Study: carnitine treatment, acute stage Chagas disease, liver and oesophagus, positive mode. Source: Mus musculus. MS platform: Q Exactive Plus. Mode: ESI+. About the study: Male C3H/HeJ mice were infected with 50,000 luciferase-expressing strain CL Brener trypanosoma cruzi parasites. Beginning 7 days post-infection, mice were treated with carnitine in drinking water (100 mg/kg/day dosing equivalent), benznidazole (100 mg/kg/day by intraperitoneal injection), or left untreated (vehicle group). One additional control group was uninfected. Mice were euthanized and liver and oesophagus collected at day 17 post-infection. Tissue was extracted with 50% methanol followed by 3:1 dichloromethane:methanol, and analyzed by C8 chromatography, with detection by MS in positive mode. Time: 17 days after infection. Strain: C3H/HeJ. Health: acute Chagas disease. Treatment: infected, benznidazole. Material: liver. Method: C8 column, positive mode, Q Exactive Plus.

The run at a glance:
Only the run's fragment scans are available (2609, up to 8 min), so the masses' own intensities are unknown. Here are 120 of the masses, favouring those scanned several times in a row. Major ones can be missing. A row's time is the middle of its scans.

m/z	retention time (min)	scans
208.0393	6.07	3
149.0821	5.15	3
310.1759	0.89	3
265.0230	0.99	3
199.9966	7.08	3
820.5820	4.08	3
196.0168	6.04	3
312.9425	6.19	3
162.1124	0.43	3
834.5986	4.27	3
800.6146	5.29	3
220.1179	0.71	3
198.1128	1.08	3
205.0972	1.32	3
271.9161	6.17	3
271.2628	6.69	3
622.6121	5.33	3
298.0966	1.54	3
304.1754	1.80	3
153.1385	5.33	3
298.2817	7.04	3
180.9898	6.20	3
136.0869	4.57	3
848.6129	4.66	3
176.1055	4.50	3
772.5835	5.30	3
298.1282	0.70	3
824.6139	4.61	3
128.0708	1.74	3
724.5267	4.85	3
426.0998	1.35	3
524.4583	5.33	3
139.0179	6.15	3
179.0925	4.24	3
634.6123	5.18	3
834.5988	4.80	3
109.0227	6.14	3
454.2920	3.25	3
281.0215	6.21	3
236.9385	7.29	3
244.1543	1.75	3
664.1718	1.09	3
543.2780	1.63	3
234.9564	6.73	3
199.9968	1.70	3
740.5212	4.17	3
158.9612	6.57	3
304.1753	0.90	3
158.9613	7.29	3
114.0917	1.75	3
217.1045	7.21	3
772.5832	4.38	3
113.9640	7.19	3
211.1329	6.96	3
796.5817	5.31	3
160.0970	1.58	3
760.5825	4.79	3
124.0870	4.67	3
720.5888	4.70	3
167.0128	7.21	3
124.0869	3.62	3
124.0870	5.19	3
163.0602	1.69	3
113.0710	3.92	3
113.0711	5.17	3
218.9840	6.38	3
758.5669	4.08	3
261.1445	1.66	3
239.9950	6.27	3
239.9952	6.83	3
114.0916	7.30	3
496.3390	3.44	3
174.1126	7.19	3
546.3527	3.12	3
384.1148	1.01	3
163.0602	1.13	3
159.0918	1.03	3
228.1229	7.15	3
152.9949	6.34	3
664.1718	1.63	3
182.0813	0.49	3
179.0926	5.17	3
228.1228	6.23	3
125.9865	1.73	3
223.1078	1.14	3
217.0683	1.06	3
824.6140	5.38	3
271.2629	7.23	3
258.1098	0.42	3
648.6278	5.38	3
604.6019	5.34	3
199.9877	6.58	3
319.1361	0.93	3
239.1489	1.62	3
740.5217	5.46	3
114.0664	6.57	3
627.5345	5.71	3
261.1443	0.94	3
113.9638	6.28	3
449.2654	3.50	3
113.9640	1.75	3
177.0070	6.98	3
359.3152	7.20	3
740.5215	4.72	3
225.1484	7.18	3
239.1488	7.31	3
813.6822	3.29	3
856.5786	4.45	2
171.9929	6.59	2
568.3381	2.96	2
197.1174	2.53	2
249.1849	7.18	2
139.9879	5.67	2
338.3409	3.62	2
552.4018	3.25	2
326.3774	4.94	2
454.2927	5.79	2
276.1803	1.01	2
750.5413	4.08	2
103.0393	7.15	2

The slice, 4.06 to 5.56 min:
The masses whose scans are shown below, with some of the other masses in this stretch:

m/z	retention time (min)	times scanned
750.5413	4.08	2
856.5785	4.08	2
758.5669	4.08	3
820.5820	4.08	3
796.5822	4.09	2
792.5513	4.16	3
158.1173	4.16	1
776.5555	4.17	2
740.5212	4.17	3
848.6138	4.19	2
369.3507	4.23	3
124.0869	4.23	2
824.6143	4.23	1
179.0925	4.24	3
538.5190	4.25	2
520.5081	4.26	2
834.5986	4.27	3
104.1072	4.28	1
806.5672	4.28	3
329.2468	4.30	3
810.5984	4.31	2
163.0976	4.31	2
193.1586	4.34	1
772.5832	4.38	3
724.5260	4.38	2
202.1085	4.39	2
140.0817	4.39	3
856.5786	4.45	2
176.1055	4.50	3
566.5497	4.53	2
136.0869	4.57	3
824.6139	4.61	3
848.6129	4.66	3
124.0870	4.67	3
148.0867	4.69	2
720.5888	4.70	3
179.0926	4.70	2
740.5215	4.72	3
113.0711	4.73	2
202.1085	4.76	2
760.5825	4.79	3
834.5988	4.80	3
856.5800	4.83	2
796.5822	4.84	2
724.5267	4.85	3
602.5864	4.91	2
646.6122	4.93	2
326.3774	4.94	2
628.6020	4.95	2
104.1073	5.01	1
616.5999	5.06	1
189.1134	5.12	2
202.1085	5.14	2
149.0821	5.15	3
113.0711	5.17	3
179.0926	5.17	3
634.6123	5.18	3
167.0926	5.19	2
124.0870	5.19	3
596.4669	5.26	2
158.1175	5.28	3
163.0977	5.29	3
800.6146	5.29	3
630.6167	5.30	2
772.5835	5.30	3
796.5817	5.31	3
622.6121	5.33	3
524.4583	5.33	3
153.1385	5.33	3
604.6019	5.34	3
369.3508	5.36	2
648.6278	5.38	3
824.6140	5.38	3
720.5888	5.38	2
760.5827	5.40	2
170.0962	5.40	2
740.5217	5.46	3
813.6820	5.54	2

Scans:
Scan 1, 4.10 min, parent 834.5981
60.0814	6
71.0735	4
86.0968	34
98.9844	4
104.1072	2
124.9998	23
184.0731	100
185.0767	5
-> Level 3: PC 40:6 | C48H84NO8P | [M+H]+.
Peak assignments: 60.0814 C3H10N+; 86.0968 C5H12N+; 124.9998 C2H6O4P+; 184.0731 C5H15NO4P+

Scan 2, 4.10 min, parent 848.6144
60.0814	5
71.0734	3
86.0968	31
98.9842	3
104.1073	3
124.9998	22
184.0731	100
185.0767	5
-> The ion is C49H87NO8P+. Estimated probability 0.99. Class: Glycerophospholipids.
Peak assignments: 60.0814 C3H10N+; 86.0968 C5H12N+; 124.9998 C2H6O4P+; 184.0731 C5H15NO4P+

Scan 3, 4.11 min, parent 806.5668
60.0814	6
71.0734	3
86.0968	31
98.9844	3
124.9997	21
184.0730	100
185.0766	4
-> [M+H]+ of PC 38:6, C46H80NO8P (rule-based lipid annotation).
Peak assignments: 60.0814 C3H10N+; 86.0968 C5H12N+; 124.9997 C2H6O4P+; 184.0730 C5H15NO4P+

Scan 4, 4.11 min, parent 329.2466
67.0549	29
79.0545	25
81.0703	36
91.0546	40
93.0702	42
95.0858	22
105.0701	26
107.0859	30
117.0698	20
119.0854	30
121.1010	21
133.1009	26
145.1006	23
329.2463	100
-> The ion is C22H33O2+. Estimated probability 1.00.
Peak assignments: 67.0549 C5H7+; 79.0545 C6H7+; 81.0703 C6H9+; 91.0546 C7H7+; 93.0702 C7H9+; 95.0858 C7H11+; 105.0701 C8H9+; 107.0859 C8H11+; 117.0698 C9H9+; 119.0854 C9H11+; 121.1010 C9H13+; 133.1009 C10H13+; 145.1006 C11H13+; 329.2463 precursor

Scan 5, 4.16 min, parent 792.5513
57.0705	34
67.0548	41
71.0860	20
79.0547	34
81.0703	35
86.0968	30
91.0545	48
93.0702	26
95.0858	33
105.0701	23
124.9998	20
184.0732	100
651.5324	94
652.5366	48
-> The ion is C45H79NO8P+. Estimated probability 0.99.
Peak assignments: 57.0705 C4H9+; 67.0548 C5H7+; 71.0860 C5H11+; 79.0547 C6H7+; 81.0703 C6H9+; 86.0968 C5H12N+; 91.0545 C7H7+; 93.0702 C7H9+; 95.0858 C7H11+; 105.0701 C8H9+; 124.9998 C2H6O4P+; 184.0732 C5H15NO4P+

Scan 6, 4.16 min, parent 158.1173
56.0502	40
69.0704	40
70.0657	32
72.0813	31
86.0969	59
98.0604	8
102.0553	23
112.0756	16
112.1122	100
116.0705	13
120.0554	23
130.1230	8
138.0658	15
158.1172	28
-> Ion C8H16NO2+, likely [M+H]+ of C8H15NO2; structure open. Estimated probability 0.84.
Candidates for C8H15NO2 [M+H]+, with the chance of each: 2-(ethenylamino)-4-methylpentanoic acid, C=CNC(CC(C)C)C(=O)O: 0.12; 2-methyl-4-(2-methylpropyl)-1,3-oxazolidin-5-one, CC(C)CC1NC(C)OC1=O: 0.04; none of these: 0.84
Peak assignments: 56.0502 C3H6N+; 69.0704 C5H9+ (C3H7NO2 lost); 70.0657 C4H8N+ (C4H8O2 lost); 72.0813 C4H10N+ (C4H6O2 lost); 86.0969 C5H12N+ (C3H4O2 lost); 98.0604 C5H8NO+ (C3H8O lost); 102.0553 C4H8NO2+ (C4H8 lost); 112.0756 C6H10NO+ (C2H6O lost); 112.1122 C7H14N+ (CH2O2 lost); 116.0705 C5H10NO2+ (C3H6 lost); 130.1230 C7H16NO+ (CO lost); 158.1172 precursor

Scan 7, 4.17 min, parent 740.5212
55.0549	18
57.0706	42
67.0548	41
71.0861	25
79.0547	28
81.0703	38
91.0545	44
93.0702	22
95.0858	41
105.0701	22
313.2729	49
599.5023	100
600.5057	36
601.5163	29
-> The ion is C41H75NO8P+. Estimated probability 1.00. Class: Glycerophospholipids.
Peak assignments: 55.0549 C4H7+; 57.0706 C4H9+; 67.0548 C5H7+; 71.0861 C5H11+; 79.0547 C6H7+; 81.0703 C6H9+; 91.0545 C7H7+; 93.0702 C7H9+; 95.0858 C7H11+; 105.0701 C8H9+; 313.2729 C19H37O3+; 599.5023 C39H67O4+

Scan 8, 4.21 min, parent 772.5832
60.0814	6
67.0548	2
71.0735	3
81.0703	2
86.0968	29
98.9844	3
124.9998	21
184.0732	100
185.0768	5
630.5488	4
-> The ion is C43H83NO8P+. Estimated probability 0.99.
Peak assignments: 60.0814 C3H10N+; 86.0968 C5H12N+; 124.9998 C2H6O4P+; 184.0732 C5H15NO4P+; 630.5488 C40H72NO4+

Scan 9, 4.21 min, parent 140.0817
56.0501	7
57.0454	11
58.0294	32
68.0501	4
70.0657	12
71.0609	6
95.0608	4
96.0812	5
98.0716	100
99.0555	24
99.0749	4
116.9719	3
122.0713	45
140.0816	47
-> The ion is C6H10N3O+. Estimated probability 0.99.
Peak assignments: 56.0501 C3H6N+ (C3H4N2O lost); 57.0454 C2H5N2+ (C4H5NO lost); 58.0294 C2H4NO+ (C4H6N2 lost); 70.0657 C4H8N+ (C2H2N2O lost); 71.0609 C3H7N2+ (C3H3NO lost); 98.0716 C4H8N3+ (C2H2O lost); 99.0555 C4H7N2O+ (C2H3N lost); 122.0713 C6H8N3+ (H2O lost); 140.0816 precursor

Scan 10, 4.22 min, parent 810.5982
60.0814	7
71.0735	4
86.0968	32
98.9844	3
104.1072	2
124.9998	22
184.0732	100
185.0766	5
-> Lipid: PC 38:4 (C46H84NO8P, [M+H]+). Sum composition; the individual chains are not resolved.
Peak assignments: 60.0814 C3H10N+; 86.0968 C5H12N+; 124.9998 C2H6O4P+; 184.0732 C5H15NO4P+

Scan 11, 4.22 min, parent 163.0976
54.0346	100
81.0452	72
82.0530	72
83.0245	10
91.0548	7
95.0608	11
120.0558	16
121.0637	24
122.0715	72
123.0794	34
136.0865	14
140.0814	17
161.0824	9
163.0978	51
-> The ion is C8H11N4+. Estimated probability 1.00.
Peak assignments: 54.0346 C3H4N+; 81.0452 C4H5N2+ (C4H6N2 lost); 95.0608 C5H7N2+ (C3H4N2 lost); 120.0558 C6H6N3+ (C2H5N lost); 121.0637 C6H7N3+•; 122.0715 C6H8N3+ (C2H3N lost); 123.0794 C6H9N3+•; 136.0865 C7H10N3+ (HCN lost); 163.0978 precursor

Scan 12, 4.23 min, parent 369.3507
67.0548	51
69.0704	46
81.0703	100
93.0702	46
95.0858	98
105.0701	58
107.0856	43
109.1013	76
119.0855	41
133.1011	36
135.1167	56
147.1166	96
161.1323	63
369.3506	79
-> The ion is C27H45+. Estimated probability 1.00.
Peak assignments: 67.0548 C5H7+; 69.0704 C5H9+; 81.0703 C6H9+; 93.0702 C7H9+; 95.0858 C7H11+; 105.0701 C8H9+; 107.0856 C8H11+; 109.1013 C8H13+; 119.0855 C9H11+; 133.1011 C10H13+; 135.1167 C10H15+; 147.1166 C11H15+; 161.1323 C12H17+; 369.3506 precursor

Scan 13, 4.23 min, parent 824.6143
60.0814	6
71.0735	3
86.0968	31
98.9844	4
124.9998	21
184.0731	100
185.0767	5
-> The ion is C47H87NO8P+. Estimated probability 0.99. Class: Glycerophospholipids.
Peak assignments: 60.0814 C3H10N+; 86.0968 C5H12N+; 124.9998 C2H6O4P+; 184.0731 C5H15NO4P+

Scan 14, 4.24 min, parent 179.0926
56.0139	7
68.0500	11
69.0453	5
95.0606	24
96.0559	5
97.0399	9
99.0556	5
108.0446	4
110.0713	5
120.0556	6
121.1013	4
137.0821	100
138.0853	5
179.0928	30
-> The ion is C8H11N4O+. Estimated probability 1.00.
Peak assignments: 56.0139 C2H2NO+; 68.0500 C4H6N+; 69.0453 C3H5N2+; 95.0606 C5H7N2+ (C3H4N2O lost); 96.0559 C4H6N3+ (C4H5NO lost); 97.0399 C4H5N2O+ (C4H6N2 lost); 99.0556 C4H7N2O+ (C4H4N2 lost); 110.0713 C5H8N3+ (C3H3NO lost); 120.0556 C6H6N3+ (C2H5NO lost); 137.0821 C6H9N4+ (C2H2O lost); 179.0928 precursor

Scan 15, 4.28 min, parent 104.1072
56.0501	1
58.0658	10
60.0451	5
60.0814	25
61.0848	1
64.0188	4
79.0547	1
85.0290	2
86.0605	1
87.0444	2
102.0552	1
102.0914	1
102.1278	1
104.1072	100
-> [M]+ of C5H14NO: Choline, C[N+](C)(C)CCO. Estimated probability 0.92.
Candidates for C5H14NO [M]+, with the chance of each: Choline, C[N+](C)(C)CCO: 0.92; none of these: 0.08
Peak assignments: 56.0501 C3H6N+; 58.0658 C3H8N+ dimethyliminium; 60.0451 C2H6NO+ (C3H8 lost); 60.0814 C3H10N+ protonated trimethylamine; 104.1072 precursor

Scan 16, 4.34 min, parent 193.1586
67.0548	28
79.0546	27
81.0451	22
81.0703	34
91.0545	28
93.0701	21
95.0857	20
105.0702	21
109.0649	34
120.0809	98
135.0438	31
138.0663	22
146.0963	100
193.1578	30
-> Small ions: 120.0809 C8H10N+, 109.0649 C7H9O+, 105.0702 C8H9+, 95.0857 C7H11+, 93.0701 C7H9+, 91.0545 C7H7+, 81.0703 C6H9+, 79.0546 C6H7+, 67.0548 C5H7+. Often a marker: 120.0809 (phenylalanine immonium), 91.0545 (benzyl or tropylium); isomers are possible. No formula scored well. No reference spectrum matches.

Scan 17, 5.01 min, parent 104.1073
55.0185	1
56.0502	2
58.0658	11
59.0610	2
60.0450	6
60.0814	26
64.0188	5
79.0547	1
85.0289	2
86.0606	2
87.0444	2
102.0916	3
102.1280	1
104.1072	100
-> The ion is C5H14NO+. Possibly formed in the source. Estimated probability 1.00.
Peak assignments: 56.0502 C3H6N+; 58.0658 C3H8N+ (C2H6O lost); 60.0450 C2H6NO+ (C3H8 lost); 60.0814 C3H10N+ (C2H4O lost); 104.1072 precursor

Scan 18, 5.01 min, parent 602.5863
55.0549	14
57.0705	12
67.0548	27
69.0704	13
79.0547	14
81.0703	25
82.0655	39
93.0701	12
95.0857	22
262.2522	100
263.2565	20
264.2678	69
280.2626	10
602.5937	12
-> The ion is C40H76NO2+. Estimated probability 1.00.
Peak assignments: 55.0549 C4H7+; 57.0705 C4H9+; 67.0548 C5H7+; 69.0704 C5H9+; 79.0547 C6H7+; 81.0703 C6H9+; 82.0655 C5H8N+; 93.0701 C7H9+; 95.0857 C7H11+; 262.2522 C18H32N+; 264.2678 C18H34N+; 280.2626 C18H34NO+; 602.5937 precursor

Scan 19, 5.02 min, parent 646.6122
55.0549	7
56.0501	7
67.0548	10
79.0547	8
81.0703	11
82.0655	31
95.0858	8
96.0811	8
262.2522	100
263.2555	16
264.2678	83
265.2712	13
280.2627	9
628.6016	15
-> ceramide; Cer 42:3;O2; C42H79NO3; [M+H]+.
Peak assignments: 55.0549 C4H7+; 56.0501 C3H6N+; 67.0548 C5H7+; 79.0547 C6H7+; 81.0703 C6H9+; 82.0655 C5H8N+; 95.0858 C7H11+; 96.0811 C6H10N+; 262.2522 C18H32N+; 264.2678 C18H34N+; 280.2627 C18H34NO+; 628.6016 C42H78NO2+ (H2O lost)

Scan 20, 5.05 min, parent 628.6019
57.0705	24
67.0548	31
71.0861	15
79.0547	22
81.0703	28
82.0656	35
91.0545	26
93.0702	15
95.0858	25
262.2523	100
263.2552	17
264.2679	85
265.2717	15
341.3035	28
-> Comes out with scan 19, and together they fit one molecule, C42H79NO3, as [M+H]+ there and [M+H-H2O]+ here. That would make the ion C42H78NO2+.
Peak assignments: 57.0705 C4H9+; 67.0548 C5H7+; 71.0861 C5H11+; 79.0547 C6H7+; 81.0703 C6H9+; 82.0656 C5H8N+; 91.0545 C7H7+; 93.0702 C7H9+; 95.0858 C7H11+; 262.2523 C18H32N+; 264.2679 C18H34N+

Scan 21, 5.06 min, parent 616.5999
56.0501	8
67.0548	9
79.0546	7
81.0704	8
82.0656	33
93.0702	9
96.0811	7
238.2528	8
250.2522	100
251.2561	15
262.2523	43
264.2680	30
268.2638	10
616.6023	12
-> A weak lead: Cer 41:2;O2, C41H79NO3, [M+H-H2O]+. Estimated probability 0.58.
Peak assignments: 56.0501 C3H6N+; 67.0548 C5H7+; 79.0546 C6H7+; 81.0704 C6H9+; 82.0656 C5H8N+; 93.0702 C7H9+; 96.0811 C6H10N+; 238.2528 C16H32N+; 250.2522 C17H32N+; 262.2523 C18H32N+; 264.2680 C18H34N+; 268.2638 C17H34NO+; 616.6023 precursor

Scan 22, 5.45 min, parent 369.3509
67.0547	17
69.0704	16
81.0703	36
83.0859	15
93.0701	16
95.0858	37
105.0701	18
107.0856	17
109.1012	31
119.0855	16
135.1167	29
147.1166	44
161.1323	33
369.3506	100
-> The ion is C27H45+. Estimated probability 1.00.
Peak assignments: 67.0547 C5H7+; 69.0704 C5H9+; 81.0703 C6H9+; 83.0859 C6H11+; 93.0701 C7H9+; 95.0858 C7H11+; 105.0701 C8H9+; 107.0856 C8H11+; 109.1012 C8H13+; 119.0855 C9H11+; 135.1167 C10H15+; 147.1166 C11H15+; 161.1323 C12H17+; 369.3506 precursor

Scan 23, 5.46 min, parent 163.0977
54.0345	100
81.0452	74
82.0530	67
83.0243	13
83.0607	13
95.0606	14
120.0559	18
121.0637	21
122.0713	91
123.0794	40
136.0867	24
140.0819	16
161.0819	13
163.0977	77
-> The ion is C8H11N4+. Estimated probability 1.00.
Peak assignments: 54.0345 C3H4N+; 81.0452 C4H5N2+ (C4H6N2 lost); 83.0607 C4H7N2+ (C4H4N2 lost); 95.0606 C5H7N2+ (C3H4N2 lost); 120.0559 C6H6N3+ (C2H5N lost); 121.0637 C6H7N3+•; 122.0713 C6H8N3+ (C2H3N lost); 123.0794 C6H9N3+•; 136.0867 C7H10N3+ (HCN lost); 163.0977 precursor

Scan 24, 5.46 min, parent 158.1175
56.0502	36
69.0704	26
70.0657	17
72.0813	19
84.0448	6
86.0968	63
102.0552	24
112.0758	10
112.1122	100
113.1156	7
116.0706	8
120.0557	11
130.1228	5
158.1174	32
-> Ion C8H16NO2+, likely [M+H]+ of C8H15NO2; structure open. Estimated probability 0.86.
Candidates for C8H15NO2 [M+H]+, with the chance of each: 2-(ethenylamino)-4-methylpentanoic acid, C=CNC(CC(C)C)C(=O)O: 0.13; 2-methyl-4-(2-methylpropyl)-1,3-oxazolidin-5-one, CC(C)CC1NC(C)OC1=O: 0.04; none of these: 0.83
Peak assignments: 56.0502 C3H6N+; 69.0704 C5H9+ (C3H7NO2 lost); 70.0657 C4H8N+ (C4H8O2 lost); 72.0813 C4H10N+ (C4H6O2 lost); 84.0448 C4H6NO+ (C4H10O lost); 86.0968 C5H12N+ (C3H4O2 lost); 102.0552 C4H8NO2+ (C4H8 lost); 112.0758 C6H10NO+ (C2H6O lost); 112.1122 C7H14N+ (CH2O2 lost); 116.0706 C5H10NO2+ (C3H6 lost); 130.1228 C7H16NO+ (CO lost); 158.1174 precursor

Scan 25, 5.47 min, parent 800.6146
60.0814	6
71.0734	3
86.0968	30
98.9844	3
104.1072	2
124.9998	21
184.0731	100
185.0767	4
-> The ion is C45H87NO8P+. Estimated probability 1.00. Class: Glycerophospholipids.
Peak assignments: 60.0814 C3H10N+; 86.0968 C5H12N+; 124.9998 C2H6O4P+; 184.0731 C5H15NO4P+

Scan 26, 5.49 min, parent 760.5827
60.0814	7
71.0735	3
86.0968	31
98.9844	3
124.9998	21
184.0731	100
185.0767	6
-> Lipid: PC 34:1 (C42H82NO8P, [M+H]+).
Peak assignments: 60.0814 C3H10N+; 86.0968 C5H12N+; 124.9998 C2H6O4P+; 184.0731 C5H15NO4P+

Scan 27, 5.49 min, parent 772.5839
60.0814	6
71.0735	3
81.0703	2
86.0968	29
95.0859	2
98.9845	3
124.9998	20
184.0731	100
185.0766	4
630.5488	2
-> The ion is C43H83NO8P+. Estimated probability 0.99.
Peak assignments: 60.0814 C3H10N+; 86.0968 C5H12N+; 124.9998 C2H6O4P+; 184.0731 C5H15NO4P+

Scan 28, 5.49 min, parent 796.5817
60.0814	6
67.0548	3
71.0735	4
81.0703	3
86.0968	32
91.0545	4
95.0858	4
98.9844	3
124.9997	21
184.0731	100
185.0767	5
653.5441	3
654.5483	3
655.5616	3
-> Best ion formula, uncertain: C45H83NO8P+.
Peak assignments: 60.0814 C3H10N+; 86.0968 C5H12N+; 124.9997 C2H6O4P+; 184.0731 C5H15NO4P+

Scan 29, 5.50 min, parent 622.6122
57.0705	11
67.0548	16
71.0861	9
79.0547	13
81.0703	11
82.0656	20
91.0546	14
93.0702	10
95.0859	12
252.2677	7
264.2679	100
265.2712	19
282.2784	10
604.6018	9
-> Level 3: Cer 18:1;O2/22:0 | C40H79NO3 | [M+H]+.
Peak assignments: 57.0705 C4H9+; 67.0548 C5H7+; 71.0861 C5H11+; 79.0547 C6H7+; 81.0703 C6H9+; 82.0656 C5H8N+; 91.0546 C7H7+; 93.0702 C7H9+; 95.0859 C7H11+; 264.2679 C18H34N+; 282.2784 C18H36NO+; 604.6018 C40H78NO2+ (H2O lost)

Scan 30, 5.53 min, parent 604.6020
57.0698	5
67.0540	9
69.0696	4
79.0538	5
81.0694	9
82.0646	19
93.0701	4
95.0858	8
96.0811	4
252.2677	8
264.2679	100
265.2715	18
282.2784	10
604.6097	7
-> Appears at about the same time as scan 29, and together they fit one molecule, C40H79NO3, as [M+H]+ there and [M+H-H2O]+ here. The fragments point to ceramide: Cer 18:1;O2/22:0, C40H79NO3, [M+H-H2O]+.
Peak assignments: 57.0698 C4H9+; 67.0540 C5H7+; 69.0696 C5H9+; 79.0538 C6H7+; 81.0694 C6H9+; 82.0646 C5H8N+; 93.0701 C7H9+; 95.0858 C7H11+; 96.0811 C6H10N+; 264.2679 C18H34N+; 282.2784 C18H36NO+; 604.6097 precursor

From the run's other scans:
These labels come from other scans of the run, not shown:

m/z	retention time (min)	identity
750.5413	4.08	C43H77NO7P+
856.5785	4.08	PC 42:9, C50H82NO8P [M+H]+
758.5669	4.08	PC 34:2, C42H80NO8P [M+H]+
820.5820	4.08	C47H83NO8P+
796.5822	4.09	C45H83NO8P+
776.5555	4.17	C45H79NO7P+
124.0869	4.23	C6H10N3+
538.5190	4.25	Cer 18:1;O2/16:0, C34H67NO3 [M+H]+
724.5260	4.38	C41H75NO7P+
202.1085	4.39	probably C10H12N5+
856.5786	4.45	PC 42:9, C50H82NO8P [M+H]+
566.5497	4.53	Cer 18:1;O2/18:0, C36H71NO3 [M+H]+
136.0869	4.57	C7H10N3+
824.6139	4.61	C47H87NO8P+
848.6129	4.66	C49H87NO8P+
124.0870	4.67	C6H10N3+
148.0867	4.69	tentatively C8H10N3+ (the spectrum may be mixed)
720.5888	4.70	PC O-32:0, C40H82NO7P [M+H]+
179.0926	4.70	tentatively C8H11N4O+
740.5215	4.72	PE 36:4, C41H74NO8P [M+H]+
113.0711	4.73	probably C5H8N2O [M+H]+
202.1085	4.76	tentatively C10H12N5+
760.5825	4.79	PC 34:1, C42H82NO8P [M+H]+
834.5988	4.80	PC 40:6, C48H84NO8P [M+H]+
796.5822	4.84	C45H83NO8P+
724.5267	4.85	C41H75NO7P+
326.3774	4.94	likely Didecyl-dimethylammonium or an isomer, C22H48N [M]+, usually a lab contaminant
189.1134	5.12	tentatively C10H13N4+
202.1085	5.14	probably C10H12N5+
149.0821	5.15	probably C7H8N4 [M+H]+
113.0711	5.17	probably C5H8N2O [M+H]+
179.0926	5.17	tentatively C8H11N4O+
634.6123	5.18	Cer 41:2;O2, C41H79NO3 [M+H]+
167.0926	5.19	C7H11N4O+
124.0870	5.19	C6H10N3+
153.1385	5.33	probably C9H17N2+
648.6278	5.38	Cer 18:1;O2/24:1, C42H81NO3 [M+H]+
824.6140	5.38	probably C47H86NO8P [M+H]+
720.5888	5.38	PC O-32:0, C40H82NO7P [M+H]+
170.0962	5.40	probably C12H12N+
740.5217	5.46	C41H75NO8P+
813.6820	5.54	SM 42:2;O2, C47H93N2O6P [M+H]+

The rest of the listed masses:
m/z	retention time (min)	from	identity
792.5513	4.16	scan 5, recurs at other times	C45H79NO8P+ (perhaps background, or a peak's tail)
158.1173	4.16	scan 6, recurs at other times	probably C8H15NO2 [M+H]+ (perhaps background, or a peak's tail)
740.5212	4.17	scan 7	C41H75NO8P+
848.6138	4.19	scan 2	C49H87NO8P+
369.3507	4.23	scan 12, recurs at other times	C27H45+ (perhaps background, or a peak's tail)
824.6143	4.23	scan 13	C47H87NO8P+
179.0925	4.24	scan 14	C8H11N4O+
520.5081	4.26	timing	probably [M+H-H2O]+ of the molecule that gives 538.5190 (Cer 18:1;O2/16:0)
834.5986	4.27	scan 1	PC 40:6, C48H84NO8P [M+H]+
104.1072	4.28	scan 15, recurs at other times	Choline, C5H14NO [M]+ (perhaps background, or a peak's tail)
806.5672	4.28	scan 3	PC 38:6, C46H80NO8P [M+H]+
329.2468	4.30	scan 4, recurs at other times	C22H33O2+ (perhaps background, or a peak's tail)
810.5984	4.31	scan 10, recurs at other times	PC 38:4, C46H84NO8P [M+H]+ (perhaps background, or a peak's tail)
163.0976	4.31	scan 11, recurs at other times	C8H11N4+ (perhaps background, or a peak's tail)
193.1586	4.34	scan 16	unassigned
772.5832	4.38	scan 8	C43H83NO8P+
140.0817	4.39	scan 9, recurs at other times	C6H10N3O+ (perhaps background, or a peak's tail)
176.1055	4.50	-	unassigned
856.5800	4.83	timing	probably [M+Na]+ of the molecule that gives 834.5988 (PC 40:6)
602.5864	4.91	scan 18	C40H76NO2+
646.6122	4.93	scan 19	Cer 42:3;O2, C42H79NO3 [M+H]+
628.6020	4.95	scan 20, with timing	probably [M+H-H2O]+ of the molecule that gives 646.6122 (Cer 42:3;O2)
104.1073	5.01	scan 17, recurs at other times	C5H14NO+ (perhaps background, or a peak's tail)
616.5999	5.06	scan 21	tentatively Cer 41:2;O2, C41H79NO3 [M+H-H2O]+
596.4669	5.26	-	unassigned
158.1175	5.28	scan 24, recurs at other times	probably C8H15NO2 [M+H]+ (perhaps background, or a peak's tail)
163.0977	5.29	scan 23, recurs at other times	C8H11N4+ (perhaps background, or a peak's tail)
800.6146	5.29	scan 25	C45H87NO8P+
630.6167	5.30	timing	probably [M+H-H2O]+ of the molecule that gives 648.6278 (Cer 18:1;O2/24:1)
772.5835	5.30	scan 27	C43H83NO8P+
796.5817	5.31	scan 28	tentatively C45H83NO8P+
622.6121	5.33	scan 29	Cer 18:1;O2/22:0, C40H79NO3 [M+H]+
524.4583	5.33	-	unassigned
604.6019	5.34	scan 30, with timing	probably [M+H-H2O]+ of the molecule that gives 622.6121 (Cer 18:1;O2/22:0)
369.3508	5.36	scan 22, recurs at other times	C27H45+ (perhaps background, or a peak's tail)
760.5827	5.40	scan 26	PC 34:1, C42H82NO8P [M+H]+

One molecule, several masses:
- At 4.25 min, 2 masses probably come from one molecule, Cer 18:1;O2/16:0 (C34H67NO3): 538.5190 [M+H]+ and 520.5081 [M+H-H2O]+.
- At 4.80 min, 2 masses probably come from one molecule, PC 40:6 (C48H84NO8P): 834.5988 [M+H]+ and 856.5800 [M+Na]+.
- At 4.93 min, 2 masses probably come from one molecule, Cer 42:3;O2 (C42H79NO3): 646.6122 [M+H]+ and 628.6020 [M+H-H2O]+.
- At 5.33 min, 2 masses probably come from one molecule, Cer 18:1;O2/22:0 (C40H79NO3): 622.6121 [M+H]+ and 604.6019 [M+H-H2O]+.
- At 5.38 min, 2 masses probably come from one molecule, Cer 18:1;O2/24:1 (C42H81NO3): 648.6278 [M+H]+ and 630.6167 [M+H-H2O]+.